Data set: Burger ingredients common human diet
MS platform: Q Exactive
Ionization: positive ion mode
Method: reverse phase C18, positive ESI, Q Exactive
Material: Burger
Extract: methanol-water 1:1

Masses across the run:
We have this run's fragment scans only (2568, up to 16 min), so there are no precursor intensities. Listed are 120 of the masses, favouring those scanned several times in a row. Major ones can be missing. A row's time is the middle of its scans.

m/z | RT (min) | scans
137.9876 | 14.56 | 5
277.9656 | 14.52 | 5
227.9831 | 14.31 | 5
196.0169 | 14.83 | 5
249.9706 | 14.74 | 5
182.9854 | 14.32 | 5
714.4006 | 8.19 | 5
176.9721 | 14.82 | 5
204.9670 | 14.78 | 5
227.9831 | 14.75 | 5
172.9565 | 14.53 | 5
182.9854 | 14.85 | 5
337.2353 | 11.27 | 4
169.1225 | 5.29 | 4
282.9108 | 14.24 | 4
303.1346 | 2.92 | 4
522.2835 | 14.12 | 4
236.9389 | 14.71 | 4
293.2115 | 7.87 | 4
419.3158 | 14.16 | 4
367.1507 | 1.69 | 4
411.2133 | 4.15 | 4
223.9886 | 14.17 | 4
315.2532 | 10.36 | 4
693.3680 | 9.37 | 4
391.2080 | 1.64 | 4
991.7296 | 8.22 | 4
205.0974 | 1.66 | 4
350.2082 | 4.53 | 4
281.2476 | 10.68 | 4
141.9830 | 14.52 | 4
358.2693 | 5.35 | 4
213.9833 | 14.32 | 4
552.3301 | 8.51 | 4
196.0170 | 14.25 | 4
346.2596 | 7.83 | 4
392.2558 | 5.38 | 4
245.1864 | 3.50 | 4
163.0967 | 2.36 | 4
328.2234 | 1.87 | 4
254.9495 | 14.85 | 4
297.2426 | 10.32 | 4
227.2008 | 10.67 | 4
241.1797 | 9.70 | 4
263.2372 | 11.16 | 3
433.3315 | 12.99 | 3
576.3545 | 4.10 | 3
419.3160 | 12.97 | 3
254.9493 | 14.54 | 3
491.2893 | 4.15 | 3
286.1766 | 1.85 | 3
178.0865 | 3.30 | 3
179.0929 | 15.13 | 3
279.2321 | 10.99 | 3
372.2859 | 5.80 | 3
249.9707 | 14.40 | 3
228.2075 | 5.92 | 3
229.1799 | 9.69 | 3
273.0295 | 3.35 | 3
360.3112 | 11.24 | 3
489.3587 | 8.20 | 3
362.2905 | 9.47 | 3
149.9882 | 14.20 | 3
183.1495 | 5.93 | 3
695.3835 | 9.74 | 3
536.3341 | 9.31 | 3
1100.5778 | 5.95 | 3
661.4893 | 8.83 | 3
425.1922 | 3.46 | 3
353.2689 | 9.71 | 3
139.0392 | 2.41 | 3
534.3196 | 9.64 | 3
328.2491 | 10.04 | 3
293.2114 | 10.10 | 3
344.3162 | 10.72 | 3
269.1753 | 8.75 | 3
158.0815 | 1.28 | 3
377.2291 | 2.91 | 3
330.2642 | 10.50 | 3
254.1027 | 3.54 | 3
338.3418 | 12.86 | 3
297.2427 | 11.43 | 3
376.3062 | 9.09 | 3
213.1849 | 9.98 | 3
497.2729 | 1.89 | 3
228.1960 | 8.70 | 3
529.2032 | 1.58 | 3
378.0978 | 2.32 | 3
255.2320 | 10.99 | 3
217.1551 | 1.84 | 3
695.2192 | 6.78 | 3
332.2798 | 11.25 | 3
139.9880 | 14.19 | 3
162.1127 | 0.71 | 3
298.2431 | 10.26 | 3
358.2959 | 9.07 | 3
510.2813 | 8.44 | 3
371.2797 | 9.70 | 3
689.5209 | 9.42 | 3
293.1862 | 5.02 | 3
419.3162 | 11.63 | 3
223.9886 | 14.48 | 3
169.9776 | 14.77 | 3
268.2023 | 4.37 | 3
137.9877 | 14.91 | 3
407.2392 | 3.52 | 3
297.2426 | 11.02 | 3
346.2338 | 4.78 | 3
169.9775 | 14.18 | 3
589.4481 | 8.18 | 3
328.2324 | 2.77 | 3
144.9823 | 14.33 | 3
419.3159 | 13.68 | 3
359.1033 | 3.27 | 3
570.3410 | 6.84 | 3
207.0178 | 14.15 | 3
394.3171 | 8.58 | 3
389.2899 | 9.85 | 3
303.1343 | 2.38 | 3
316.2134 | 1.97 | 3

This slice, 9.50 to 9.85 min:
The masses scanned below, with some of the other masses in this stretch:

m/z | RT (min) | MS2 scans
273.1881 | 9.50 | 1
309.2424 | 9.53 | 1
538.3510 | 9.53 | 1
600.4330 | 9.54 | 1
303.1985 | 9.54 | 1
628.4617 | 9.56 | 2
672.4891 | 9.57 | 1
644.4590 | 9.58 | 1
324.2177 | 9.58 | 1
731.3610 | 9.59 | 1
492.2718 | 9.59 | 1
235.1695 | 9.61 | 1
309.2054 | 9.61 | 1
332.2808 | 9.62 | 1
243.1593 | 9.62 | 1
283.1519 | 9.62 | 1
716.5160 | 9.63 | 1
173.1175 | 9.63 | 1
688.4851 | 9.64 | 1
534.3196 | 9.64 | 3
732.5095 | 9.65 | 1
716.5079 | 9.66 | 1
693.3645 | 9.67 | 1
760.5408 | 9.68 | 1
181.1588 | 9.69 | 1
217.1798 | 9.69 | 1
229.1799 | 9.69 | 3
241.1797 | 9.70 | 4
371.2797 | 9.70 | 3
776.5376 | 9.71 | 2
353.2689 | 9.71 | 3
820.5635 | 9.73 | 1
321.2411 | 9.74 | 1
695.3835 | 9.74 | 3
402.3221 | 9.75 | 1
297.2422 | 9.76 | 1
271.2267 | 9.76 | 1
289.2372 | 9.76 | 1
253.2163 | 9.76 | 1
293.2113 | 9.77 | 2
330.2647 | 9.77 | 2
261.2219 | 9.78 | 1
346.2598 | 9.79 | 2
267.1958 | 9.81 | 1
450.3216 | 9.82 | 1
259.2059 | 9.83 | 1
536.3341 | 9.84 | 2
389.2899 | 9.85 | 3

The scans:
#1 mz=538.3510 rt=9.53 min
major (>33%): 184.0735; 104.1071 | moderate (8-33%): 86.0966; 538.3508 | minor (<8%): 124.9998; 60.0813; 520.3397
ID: [M+H]+ of LPC 18:1;O, C26H52NO8P. Confidence 0.91.
Fragment ions: 538.3508: precursor | 184.0735: C5H15NO4P+ | 124.9998: C2H6O4P+ | 104.1071: C5H14NO+ | 86.0966: C5H12N+ | 60.0813: C3H10N+

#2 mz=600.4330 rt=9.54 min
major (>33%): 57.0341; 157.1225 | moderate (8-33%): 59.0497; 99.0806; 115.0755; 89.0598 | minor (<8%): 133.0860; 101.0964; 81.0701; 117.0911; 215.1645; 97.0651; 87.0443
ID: Ion C29H62NO11+, likely [M+NH4]+ of C29H58O11; structure open. Confidence 0.87.
Fragment ions: 215.1645: C12H23O3+ | 157.1225: C9H17O2+ | 133.0860: C6H13O3+ | 117.0911: C6H13O2+ | 115.0755: C6H11O2+ | 101.0964: C6H13O+ | 99.0806: C6H11O+ | 89.0598: C4H9O2+ | 81.0701: C6H9+ | 59.0497: C3H7O+ | 57.0341: C3H5O+

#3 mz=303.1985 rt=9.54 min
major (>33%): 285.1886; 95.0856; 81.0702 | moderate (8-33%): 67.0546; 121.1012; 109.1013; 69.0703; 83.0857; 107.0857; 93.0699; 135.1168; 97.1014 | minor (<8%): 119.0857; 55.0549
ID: Tentative composition C16H31O3S+. Confidence 0.56.
Fragment ions: 285.1886: C16H29O2S+ | 135.1168: C10H15+ | 121.1012: C9H13+ | 119.0857: C9H11+ | 109.1013: C8H13+ | 107.0857: C8H11+ | 97.1014: C7H13+ | 95.0856: C7H11+ | 93.0699: C7H9+ | 83.0857: C6H11+ | 81.0702: C6H9+ | 69.0703: C5H9+ | 67.0546: C5H7+ | 55.0549: C4H7+

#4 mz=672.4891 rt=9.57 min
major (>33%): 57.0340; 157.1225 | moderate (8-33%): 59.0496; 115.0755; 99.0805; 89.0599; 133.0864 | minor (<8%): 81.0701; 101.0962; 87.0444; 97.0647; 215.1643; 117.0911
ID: Ion C33H70NO12+, likely [M+NH4]+ of C33H66O12; structure open. Confidence 0.83.
Chance of each structure for C33H66O12 [M+NH4]+: CC(O)COC(C)COC(C)COC(C)COC(C)COC(C)COC(C)COC(C)COC(C)COC(C)COCC1CO1 (in silico) (0.05) | C=CCOCC(C)OCC(C)OCC(C)OCC(C)OCC(C)OCC(C)OCC(C)OCC(C)OCCOCCOCCO (in silico) (0.05) | other (0.90)
Fragment ions: 215.1643: C12H23O3+ | 157.1225: C9H17O2+ | 133.0864: C6H13O3+ | 115.0755: C6H11O2+ | 101.0962: C6H13O+ | 99.0805: C6H11O+ | 97.0647: C6H9O+ | 89.0599: C4H9O2+ | 87.0444: C4H7O2+ | 81.0701: C6H9+ | 59.0496: C3H7O+ | 57.0340: C3H5O+

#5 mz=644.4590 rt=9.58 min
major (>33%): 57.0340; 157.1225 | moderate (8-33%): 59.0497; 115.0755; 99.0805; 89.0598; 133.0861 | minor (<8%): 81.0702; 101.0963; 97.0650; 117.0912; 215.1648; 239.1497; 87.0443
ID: Ion C31H66NO12+, likely [M+NH4]+ of C31H62O12; structure open. Confidence 0.92.
Chance of each structure for C31H62O12 [M+NH4]+: C=CCOCC(C)OCC(C)OCC(C)OCC(C)OCC(C)OCC(C)OCCOCCOCCOCCOCCO (in silico) (0.10) | other (0.90)
Fragment ions: 157.1225: C9H17O2+ | 133.0861: C6H13O3+ | 115.0755: C6H11O2+ | 101.0963: C6H13O+ | 99.0805: C6H11O+ | 97.0650: C6H9O+ | 89.0598: C4H9O2+ | 81.0702: C6H9+ | 59.0497: C3H7O+ | 57.0340: C3H5O+

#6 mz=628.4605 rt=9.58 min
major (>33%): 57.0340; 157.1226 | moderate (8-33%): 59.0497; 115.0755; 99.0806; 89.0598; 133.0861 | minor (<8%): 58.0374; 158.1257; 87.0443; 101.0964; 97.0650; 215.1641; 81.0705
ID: Ion C31H66NO11+, likely [M+NH4]+ of C31H62O11; structure open. Confidence 0.84.
Fragment ions: 157.1226: C9H17O2+ | 133.0861: C6H13O3+ | 115.0755: C6H11O2+ | 99.0806: C6H11O+ | 89.0598: C4H9O2+ | 87.0443: C4H7O2+ | 59.0497: C3H7O+ | 57.0340: C3H5O+

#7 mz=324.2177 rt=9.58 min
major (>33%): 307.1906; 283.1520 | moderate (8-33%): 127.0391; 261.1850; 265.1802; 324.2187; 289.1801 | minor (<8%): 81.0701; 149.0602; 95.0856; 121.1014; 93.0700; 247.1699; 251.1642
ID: Ion formula C18H30NO4+; adduct and structure open. Confidence 0.99.
Fragment ions: 324.2187: precursor | 307.1906: C18H27O4+ | 289.1801: C18H25O3+ | 265.1802: C16H25O3+ | 261.1850: C17H25O2+ | 251.1642: C15H23O3+ | 247.1699: C16H23O2+ | 149.0602: C9H9O2+ | 127.0391: C6H7O3+ | 121.1014: C9H13+ | 95.0856: C7H11+ | 93.0700: C7H9+ | 81.0701: C6H9+

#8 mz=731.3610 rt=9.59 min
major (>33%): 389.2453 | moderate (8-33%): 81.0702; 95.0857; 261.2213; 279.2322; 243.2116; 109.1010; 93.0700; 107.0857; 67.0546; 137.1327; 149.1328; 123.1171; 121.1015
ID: Fragments with one fitting formula: 149.1328 C11H17+, 137.1327 C10H17+, 123.1171 C9H15+, 121.1015 C9H13+, 109.1010 C8H13+, 107.0857 C8H11+, 95.0857 C7H11+, 93.0700 C7H9+, 81.0702 C6H9+, 67.0546 C5H7+. Formula candidates: C32H60O16P+ 0.24; C34H55N2O15+ 0.19; C37H56NaO13+ 0.10.

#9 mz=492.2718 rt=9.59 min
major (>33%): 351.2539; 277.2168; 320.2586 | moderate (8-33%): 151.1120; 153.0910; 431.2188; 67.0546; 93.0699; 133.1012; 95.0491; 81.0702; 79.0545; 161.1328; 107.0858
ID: Tentatively the lipid LPE 18:3;O (C23H42NO8P, [M+H]+). Confidence 0.77.
Fragment ions: 431.2188: C21H36O7P+ | 351.2539: C21H35O4+ | 320.2586: C20H34NO2+ | 277.2168: C18H29O2+ | 161.1328: C12H17+ | 153.0910: C9H13O2+ | 151.1120: C10H15O+ | 133.1012: C10H13+ | 107.0858: C8H11+ | 95.0491: C6H7O+ | 93.0699: C7H9+ | 81.0702: C6H9+ | 79.0545: C6H7+ | 67.0546: C5H7+

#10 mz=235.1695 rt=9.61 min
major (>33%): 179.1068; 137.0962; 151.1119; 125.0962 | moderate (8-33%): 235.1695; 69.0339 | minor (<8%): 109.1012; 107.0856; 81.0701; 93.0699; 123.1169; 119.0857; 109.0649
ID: Ion C15H23O2+, likely [M+H]+ of C15H22O2; structure open. Confidence 0.73.
Chance of each structure for C15H22O2 [M+H]+: CC(C)=CC(=O)CC(C)C1CCC(C)=CC1=O (0.25) | 3,7,11-trimethyl-9-oxododeca-2,7,10-trienal, CC(C)=CC(=O)C=C(C)CCCC(C)=CC=O (0.04) | CC(C)=CC(=O)CC1(C)C2CCC1(C)C(=O)C2 (0.03) | other (0.68)
Fragment ions: 235.1695: precursor | 179.1068: C11H15O2+ | 151.1119: C10H15O+ | 137.0962: C9H13O+ | 125.0962: C8H13O+ | 109.1012: C8H13+ | 107.0856: C8H11+ | 69.0339: C4H5O+

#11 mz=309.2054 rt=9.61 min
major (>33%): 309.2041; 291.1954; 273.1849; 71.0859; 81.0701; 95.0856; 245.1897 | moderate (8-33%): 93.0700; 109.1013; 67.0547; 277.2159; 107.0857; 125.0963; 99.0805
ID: Losses from the precursor: H2O to 291.1954, 2 H2O to 273.1849, CH2O2 + H2O to 245.1897. Fragments with one fitting formula: 125.0963 C8H13O+, 109.1013 C8H13+, 107.0857 C8H11+, 99.0805 C6H11O+, 95.0856 C7H11+, 93.0700 C7H9+, 81.0701 C6H9+, 71.0859 C5H11+, 67.0547 C5H7+.

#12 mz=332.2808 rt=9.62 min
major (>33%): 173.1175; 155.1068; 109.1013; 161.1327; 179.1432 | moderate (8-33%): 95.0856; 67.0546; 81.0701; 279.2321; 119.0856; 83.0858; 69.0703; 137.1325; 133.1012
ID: Ion C18H38NO4+, likely [M+NH4]+ of C18H34O4; structure open. Confidence 0.86.
Fragment ions: 279.2321: C18H31O2+ | 179.1432: C12H19O+ | 173.1175: C9H17O3+ | 161.1327: C12H17+ | 155.1068: C9H15O2+ | 137.1325: C10H17+ | 133.1012: C10H13+ | 119.0856: C9H11+ | 109.1013: C8H13+ | 95.0856: C7H11+ | 83.0858: C6H11+ | 81.0701: C6H9+ | 69.0703: C5H9+ | 67.0546: C5H7+

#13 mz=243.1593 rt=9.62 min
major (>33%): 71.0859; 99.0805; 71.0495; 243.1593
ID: Ion formula C13H23O4+; adduct and structure open. Confidence 1.00.
Chance of each structure for C13H24O5 [M+H-H2O]+: (3-butanoyloxy-2-hydroxypropyl) hexanoate, CCCCCC(=O)OCC(O)COC(=O)CCC (0.13) | (1-butanoyloxy-3-hydroxypropan-2-yl) hexanoate, CCCCCC(=O)OC(CO)COC(=O)CCC (in silico) (0.04) | other (0.83)
Fragment ions: 243.1593: precursor | 99.0805: C6H11O+ | 71.0859: C5H11+ | 71.0495: C4H7O+

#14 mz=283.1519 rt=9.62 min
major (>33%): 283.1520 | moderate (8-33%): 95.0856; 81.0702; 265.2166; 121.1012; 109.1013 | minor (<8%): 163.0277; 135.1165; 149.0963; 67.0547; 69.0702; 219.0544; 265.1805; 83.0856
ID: Ion formula C13H24NaO5+; adduct and structure open. This ion alone may not settle the call. Confidence 0.93.
Fragment ions: 283.1520: precursor | 149.0963: C10H13O+ | 135.1165: C10H15+ | 121.1012: C9H13+ | 109.1013: C8H13+ | 95.0856: C7H11+ | 83.0856: C6H11+ | 81.0702: C6H9+ | 69.0702: C5H9+ | 67.0547: C5H7+

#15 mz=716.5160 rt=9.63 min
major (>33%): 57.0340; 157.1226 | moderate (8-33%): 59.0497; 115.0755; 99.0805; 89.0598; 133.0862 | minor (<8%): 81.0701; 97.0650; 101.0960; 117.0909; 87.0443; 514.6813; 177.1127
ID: Tentative composition C35H74NO13+. Confidence 0.66.
Fragment ions: 157.1226: C9H17O2+ | 133.0862: C6H13O3+ | 117.0909: C6H13O2+ | 115.0755: C6H11O2+ | 101.0960: C6H13O+ | 99.0805: C6H11O+ | 97.0650: C6H9O+ | 89.0598: C4H9O2+ | 81.0701: C6H9+ | 59.0497: C3H7O+ | 57.0340: C3H5O+

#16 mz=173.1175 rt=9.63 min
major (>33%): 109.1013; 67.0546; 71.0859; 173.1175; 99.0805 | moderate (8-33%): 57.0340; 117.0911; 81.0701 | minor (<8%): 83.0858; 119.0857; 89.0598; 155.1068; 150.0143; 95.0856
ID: Level 3: related to FA 9:2, with +H2O (+18.0106 Da). That gives C9H17O3+. Treat the relationship as a lead only.
Fragment ions: 173.1175: precursor | 155.1068: C9H15O2+ | 119.0857: C9H11+ | 117.0911: C6H13O2+ | 109.1013: C8H13+ | 99.0805: C6H11O+ | 95.0856: C7H11+ | 89.0598: C4H9O2+ | 83.0858: C6H11+ | 81.0701: C6H9+ | 67.0546: C5H7+ | 57.0340: C3H5O+

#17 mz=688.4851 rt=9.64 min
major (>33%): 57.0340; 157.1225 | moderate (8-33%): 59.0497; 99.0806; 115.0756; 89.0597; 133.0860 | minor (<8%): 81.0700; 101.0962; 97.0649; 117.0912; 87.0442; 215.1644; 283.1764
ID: Ion C33H70NO13+, likely [M+NH4]+ of C33H66O13; structure open. Confidence 0.96.
Fragment ions: 157.1225: C9H17O2+ | 133.0860: C6H13O3+ | 115.0756: C6H11O2+ | 101.0962: C6H13O+ | 99.0806: C6H11O+ | 89.0597: C4H9O2+ | 81.0700: C6H9+ | 59.0497: C3H7O+ | 57.0340: C3H5O+

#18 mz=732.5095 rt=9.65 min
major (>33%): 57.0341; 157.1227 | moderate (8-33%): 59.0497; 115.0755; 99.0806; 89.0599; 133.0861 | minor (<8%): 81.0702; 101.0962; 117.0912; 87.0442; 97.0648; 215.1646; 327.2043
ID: Ion C35H74NO14+, likely [M+NH4]+ of C35H70O14; structure open. Confidence 0.88.
Fragment ions: 157.1227: C9H17O2+ | 133.0861: C6H13O3+ | 115.0755: C6H11O2+ | 99.0806: C6H11O+ | 89.0599: C4H9O2+ | 81.0702: C6H9+ | 59.0497: C3H7O+ | 57.0341: C3H5O+

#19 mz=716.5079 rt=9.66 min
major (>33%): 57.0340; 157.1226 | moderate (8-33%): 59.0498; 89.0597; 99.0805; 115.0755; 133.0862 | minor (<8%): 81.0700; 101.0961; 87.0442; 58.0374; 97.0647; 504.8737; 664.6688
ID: Fragments with one fitting formula: 157.1226 C9H17O2+, 133.0862 C6H13O3+, 115.0755 C6H11O2+, 101.0961 C6H13O+, 99.0805 C6H11O+, 89.0597 C4H9O2+, 87.0442 C4H7O2+, 81.0700 C6H9+, 59.0498 C3H7O+, 57.0340 C3H5O+. Possible markers: 89.0597 (polyethylene glycol unit). Formula candidates: C35H75NO11P+ 0.41; C40H71NNaO8+ 0.09.

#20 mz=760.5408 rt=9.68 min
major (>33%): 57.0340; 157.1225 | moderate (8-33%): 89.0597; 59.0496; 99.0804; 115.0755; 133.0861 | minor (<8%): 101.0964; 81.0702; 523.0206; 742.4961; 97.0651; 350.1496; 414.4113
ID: Tentative composition C37H78NO14+. Confidence 0.70.
Fragment ions: 157.1225: C9H17O2+ | 133.0861: C6H13O3+ | 115.0755: C6H11O2+ | 101.0964: C6H13O+ | 99.0804: C6H11O+ | 89.0597: C4H9O2+ | 81.0702: C6H9+ | 59.0496: C3H7O+ | 57.0340: C3H5O+

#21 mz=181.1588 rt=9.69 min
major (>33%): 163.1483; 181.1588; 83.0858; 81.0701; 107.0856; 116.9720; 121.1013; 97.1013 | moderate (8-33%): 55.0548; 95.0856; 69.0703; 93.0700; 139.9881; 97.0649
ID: Ion formula C12H21O+; adduct and structure open. Confidence 1.00.
Fragment ions: 181.1588: precursor | 163.1483: C12H19+ | 121.1013: C9H13+ | 107.0856: C8H11+ | 97.1013: C7H13+ | 97.0649: C6H9O+ | 95.0856: C7H11+ | 93.0700: C7H9+ | 83.0858: C6H11+ | 81.0701: C6H9+ | 69.0703: C5H9+ | 55.0548: C4H7+

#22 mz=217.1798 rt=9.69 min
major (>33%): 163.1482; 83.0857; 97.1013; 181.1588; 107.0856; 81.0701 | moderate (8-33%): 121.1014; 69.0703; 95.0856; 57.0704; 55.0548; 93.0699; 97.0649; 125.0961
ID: Ion C12H25O3+, likely [M+H]+ of C12H24O3; structure open. Confidence 0.99.
Fragment ions: 181.1588: C12H21O+ | 163.1482: C12H19+ | 121.1014: C9H13+ | 107.0856: C8H11+ | 97.1013: C7H13+ | 97.0649: C6H9O+ | 95.0856: C7H11+ | 93.0699: C7H9+ | 83.0857: C6H11+ | 81.0701: C6H9+ | 69.0703: C5H9+ | 57.0704: C4H9+ | 55.0548: C4H7+

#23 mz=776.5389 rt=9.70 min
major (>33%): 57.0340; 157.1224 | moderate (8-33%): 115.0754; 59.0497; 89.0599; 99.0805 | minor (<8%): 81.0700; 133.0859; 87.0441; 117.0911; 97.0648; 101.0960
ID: Fragments with one fitting formula: 157.1224 C9H17O2+, 133.0859 C6H13O3+, 115.0754 C6H11O2+, 99.0805 C6H11O+, 89.0599 C4H9O2+, 81.0700 C6H9+, 59.0497 C3H7O+, 57.0340 C3H5O+.

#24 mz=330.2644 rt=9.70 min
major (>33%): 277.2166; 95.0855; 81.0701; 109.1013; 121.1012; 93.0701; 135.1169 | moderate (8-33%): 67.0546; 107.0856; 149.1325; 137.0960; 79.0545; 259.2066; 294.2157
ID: Ion formula C18H36NO4+; adduct and structure open. Confidence 1.00.
Fragment ions: 277.2166: C18H29O2+ | 259.2066: C18H27O+ | 149.1325: C11H17+ | 137.0960: C9H13O+ | 135.1169: C10H15+ | 121.1012: C9H13+ | 109.1013: C8H13+ | 107.0856: C8H11+ | 95.0855: C7H11+ | 93.0701: C7H9+ | 81.0701: C6H9+ | 79.0545: C6H7+ | 67.0546: C5H7+

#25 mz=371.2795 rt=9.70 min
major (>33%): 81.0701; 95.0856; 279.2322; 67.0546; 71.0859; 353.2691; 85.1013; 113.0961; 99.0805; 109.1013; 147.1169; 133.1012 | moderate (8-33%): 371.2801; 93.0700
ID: Ion formula C21H39O5+; adduct and structure open. Confidence 0.99.
Fragment ions: 371.2801: precursor | 353.2691: C21H37O4+ | 279.2322: C18H31O2+ | 147.1169: C11H15+ | 133.1012: C10H13+ | 113.0961: C7H13O+ | 109.1013: C8H13+ | 99.0805: C6H11O+ | 95.0856: C7H11+ | 93.0700: C7H9+ | 85.1013: C6H13+ | 81.0701: C6H9+ | 71.0859: C5H11+ | 67.0546: C5H7+

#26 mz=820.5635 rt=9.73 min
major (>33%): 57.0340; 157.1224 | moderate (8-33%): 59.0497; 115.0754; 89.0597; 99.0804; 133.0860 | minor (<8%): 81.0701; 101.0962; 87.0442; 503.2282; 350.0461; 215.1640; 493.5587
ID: Fragments with one fitting formula: 157.1224 C9H17O2+, 133.0860 C6H13O3+, 115.0754 C6H11O2+, 99.0804 C6H11O+, 89.0597 C4H9O2+, 81.0701 C6H9+, 59.0497 C3H7O+, 57.0340 C3H5O+. Possible markers: 89.0597 (polyethylene glycol unit).

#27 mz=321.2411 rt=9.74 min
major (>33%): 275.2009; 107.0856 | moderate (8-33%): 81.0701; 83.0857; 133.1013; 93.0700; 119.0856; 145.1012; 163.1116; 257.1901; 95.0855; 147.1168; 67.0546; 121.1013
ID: Tentatively the lipid FA 18:4;O ethyl ester (C20H32O3, [M+H]+). Confidence 0.68.
Fragment ions: 275.2009: C18H27O2+ | 257.1901: C18H25O+ | 163.1116: C11H15O+ | 147.1168: C11H15+ | 145.1012: C11H13+ | 133.1013: C10H13+ | 121.1013: C9H13+ | 119.0856: C9H11+ | 107.0856: C8H11+ | 95.0855: C7H11+ | 93.0700: C7H9+ | 83.0857: C6H11+ | 81.0701: C6H9+ | 67.0546: C5H7+

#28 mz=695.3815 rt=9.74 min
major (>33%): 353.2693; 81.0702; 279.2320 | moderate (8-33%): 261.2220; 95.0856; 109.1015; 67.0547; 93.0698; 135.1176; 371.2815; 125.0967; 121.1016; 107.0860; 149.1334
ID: Fragments with one fitting formula: 135.1176 C10H15+, 125.0967 C8H13O+, 121.1016 C9H13+, 109.1015 C8H13+, 107.0860 C8H11+, 95.0856 C7H11+, 93.0698 C7H9+, 81.0702 C6H9+, 67.0547 C5H7+. Formula candidates: C40H55O10+ 0.17.

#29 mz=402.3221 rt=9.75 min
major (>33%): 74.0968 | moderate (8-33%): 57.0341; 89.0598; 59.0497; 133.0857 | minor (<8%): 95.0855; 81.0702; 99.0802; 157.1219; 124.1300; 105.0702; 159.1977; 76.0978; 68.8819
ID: Tentative composition C22H44NO5+. Confidence 0.72.
Fragment ions: 99.0802: C6H11O+ | 95.0855: C7H11+ | 81.0702: C6H9+ | 74.0968: C4H12N+ | 59.0497: C3H7O+ | 57.0341: C3H5O+

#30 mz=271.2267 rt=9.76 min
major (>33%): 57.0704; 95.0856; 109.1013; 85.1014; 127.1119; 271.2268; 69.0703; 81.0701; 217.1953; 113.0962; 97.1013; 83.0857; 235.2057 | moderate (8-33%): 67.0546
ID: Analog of FA 18:2;O; mass difference -26.0157, -C2H2. Ion C16H31O3+, neutral C16H30O3. Most simply C2H2 fewer, position undetermined. The scaffold is a hypothesis.
Fragment ions: 271.2268: precursor | 235.2057: C16H27O+ | 217.1953: C16H25+ | 127.1119: C8H15O+ | 113.0962: C7H13O+ | 109.1013: C8H13+ | 97.1013: C7H13+ | 95.0856: C7H11+ | 85.1014: C6H13+ | 83.0857: C6H11+ | 81.0701: C6H9+ | 69.0703: C5H9+ | 67.0546: C5H7+ | 57.0704: C4H9+

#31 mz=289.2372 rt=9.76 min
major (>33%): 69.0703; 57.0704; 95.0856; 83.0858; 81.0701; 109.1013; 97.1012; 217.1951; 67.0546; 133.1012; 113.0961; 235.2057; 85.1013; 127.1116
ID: Ion formula C16H33O4+; adduct and structure open. Confidence 1.00. Likely class: Fatty Acyls.
Fragment ions: 235.2057: C16H27O+ | 217.1951: C16H25+ | 133.1012: C10H13+ | 127.1116: C8H15O+ | 113.0961: C7H13O+ | 109.1013: C8H13+ | 97.1012: C7H13+ | 95.0856: C7H11+ | 85.1013: C6H13+ | 83.0858: C6H11+ | 81.0701: C6H9+ | 69.0703: C5H9+ | 67.0546: C5H7+ | 57.0704: C4H9+

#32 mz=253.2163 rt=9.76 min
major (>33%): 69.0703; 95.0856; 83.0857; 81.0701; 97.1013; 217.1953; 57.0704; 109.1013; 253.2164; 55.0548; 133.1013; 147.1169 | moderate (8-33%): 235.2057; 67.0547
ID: Ion formula C16H29O2+; adduct and structure open. Confidence 1.00.
Fragment ions: 253.2164: precursor | 235.2057: C16H27O+ | 217.1953: C16H25+ | 133.1013: C10H13+ | 109.1013: C8H13+ | 97.1013: C7H13+ | 95.0856: C7H11+ | 83.0857: C6H11+ | 81.0701: C6H9+ | 69.0703: C5H9+ | 67.0547: C5H7+ | 57.0704: C4H9+ | 55.0548: C4H7+

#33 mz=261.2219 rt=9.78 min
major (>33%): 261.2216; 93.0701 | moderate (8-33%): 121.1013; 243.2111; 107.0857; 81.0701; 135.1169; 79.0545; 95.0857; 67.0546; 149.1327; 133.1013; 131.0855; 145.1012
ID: Ion formula C18H29O+; adduct and structure open. Confidence 1.00.
Fragment ions: 261.2216: precursor | 243.2111: C18H27+ | 149.1327: C11H17+ | 145.1012: C11H13+ | 135.1169: C10H15+ | 133.1013: C10H13+ | 131.0855: C10H11+ | 121.1013: C9H13+ | 107.0857: C8H11+ | 95.0857: C7H11+ | 93.0701: C7H9+ | 81.0701: C6H9+ | 79.0545: C6H7+ | 67.0546: C5H7+

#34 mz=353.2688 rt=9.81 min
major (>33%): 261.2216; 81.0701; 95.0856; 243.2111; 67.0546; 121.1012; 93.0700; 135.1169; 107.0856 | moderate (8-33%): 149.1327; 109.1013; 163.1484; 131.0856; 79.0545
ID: Ion formula C21H37O4+; adduct and structure open. Confidence 1.00.
Fragment ions: 261.2216: C18H29O+ | 243.2111: C18H27+ | 163.1484: C12H19+ | 149.1327: C11H17+ | 135.1169: C10H15+ | 131.0856: C10H11+ | 121.1012: C9H13+ | 109.1013: C8H13+ | 107.0856: C8H11+ | 95.0856: C7H11+ | 93.0700: C7H9+ | 81.0701: C6H9+ | 79.0545: C6H7+ | 67.0546: C5H7+

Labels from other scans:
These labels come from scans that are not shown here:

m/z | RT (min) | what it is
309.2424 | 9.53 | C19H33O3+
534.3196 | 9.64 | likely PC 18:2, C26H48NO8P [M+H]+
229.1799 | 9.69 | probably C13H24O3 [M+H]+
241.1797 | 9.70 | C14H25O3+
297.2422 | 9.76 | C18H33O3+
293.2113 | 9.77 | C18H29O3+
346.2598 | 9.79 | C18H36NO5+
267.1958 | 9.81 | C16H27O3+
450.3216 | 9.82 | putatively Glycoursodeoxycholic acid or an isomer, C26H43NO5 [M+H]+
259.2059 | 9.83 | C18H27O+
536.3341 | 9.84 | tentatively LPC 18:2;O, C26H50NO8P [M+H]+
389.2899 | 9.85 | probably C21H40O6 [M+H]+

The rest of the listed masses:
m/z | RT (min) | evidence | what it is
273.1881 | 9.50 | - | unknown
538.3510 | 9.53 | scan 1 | LPC 18:1;O, C26H52NO8P [M+H]+
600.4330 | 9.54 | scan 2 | probably C29H58O11 [M+NH4]+
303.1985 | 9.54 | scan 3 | tentatively C16H31O3S+
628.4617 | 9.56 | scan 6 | probably C31H62O11 [M+NH4]+, in a PEG-type series, so probably a contaminant
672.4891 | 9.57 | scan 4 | probably C33H66O12 [M+NH4]+, in a PEG-type series, so probably a contaminant
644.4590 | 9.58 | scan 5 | probably C31H62O12 [M+NH4]+
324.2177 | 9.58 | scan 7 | C18H30NO4+
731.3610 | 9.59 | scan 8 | unknown
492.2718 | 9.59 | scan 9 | tentatively LPE 18:3;O, C23H42NO8P [M+H]+
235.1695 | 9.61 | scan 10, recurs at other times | probably C15H22O2 [M+H]+ (perhaps background, or a peak's tail)
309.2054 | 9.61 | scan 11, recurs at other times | unknown (perhaps background, or a peak's tail)
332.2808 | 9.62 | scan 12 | probably C18H34O4 [M+NH4]+
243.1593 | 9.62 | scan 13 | C13H23O4+
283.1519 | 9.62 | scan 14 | probably C13H24NaO5+
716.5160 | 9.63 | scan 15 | tentatively C35H74NO13+, in a PEG-type series, so probably a contaminant
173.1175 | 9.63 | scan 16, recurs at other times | C9H17O3+ (perhaps background, or a peak's tail)
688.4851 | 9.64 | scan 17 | probably C33H66O13 [M+NH4]+
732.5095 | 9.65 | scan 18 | probably C35H70O14 [M+NH4]+
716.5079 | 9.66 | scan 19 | unknown
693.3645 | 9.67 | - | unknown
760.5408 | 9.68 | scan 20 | tentatively C37H78NO14+, in a PEG-type series, so probably a contaminant
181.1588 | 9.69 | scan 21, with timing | probably [M+H-2H2O]+ of the molecule that gives 217.1798 (C12H24O3)
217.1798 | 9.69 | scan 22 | probably C12H24O3 [M+H]+
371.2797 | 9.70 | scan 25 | C21H39O5+
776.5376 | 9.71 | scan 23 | unknown
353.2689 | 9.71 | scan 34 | C21H37O4+
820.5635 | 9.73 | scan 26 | unknown
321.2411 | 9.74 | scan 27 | tentatively FA 18:4;O ethyl ester, C20H32O3 [M+H]+
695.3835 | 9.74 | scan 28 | unknown
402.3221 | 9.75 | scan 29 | tentatively C22H44NO5+
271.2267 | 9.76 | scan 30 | C16H31O3+
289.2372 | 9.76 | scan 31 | C16H33O4+
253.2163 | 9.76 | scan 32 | C16H29O2+
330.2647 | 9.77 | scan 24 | C18H36NO4+
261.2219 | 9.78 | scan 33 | C18H29O+

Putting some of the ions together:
- At 9.69 min, 2 masses probably come from one molecule, C12H24O3: 217.1798 [M+H]+ and 181.1588 [M+H-2H2O]+.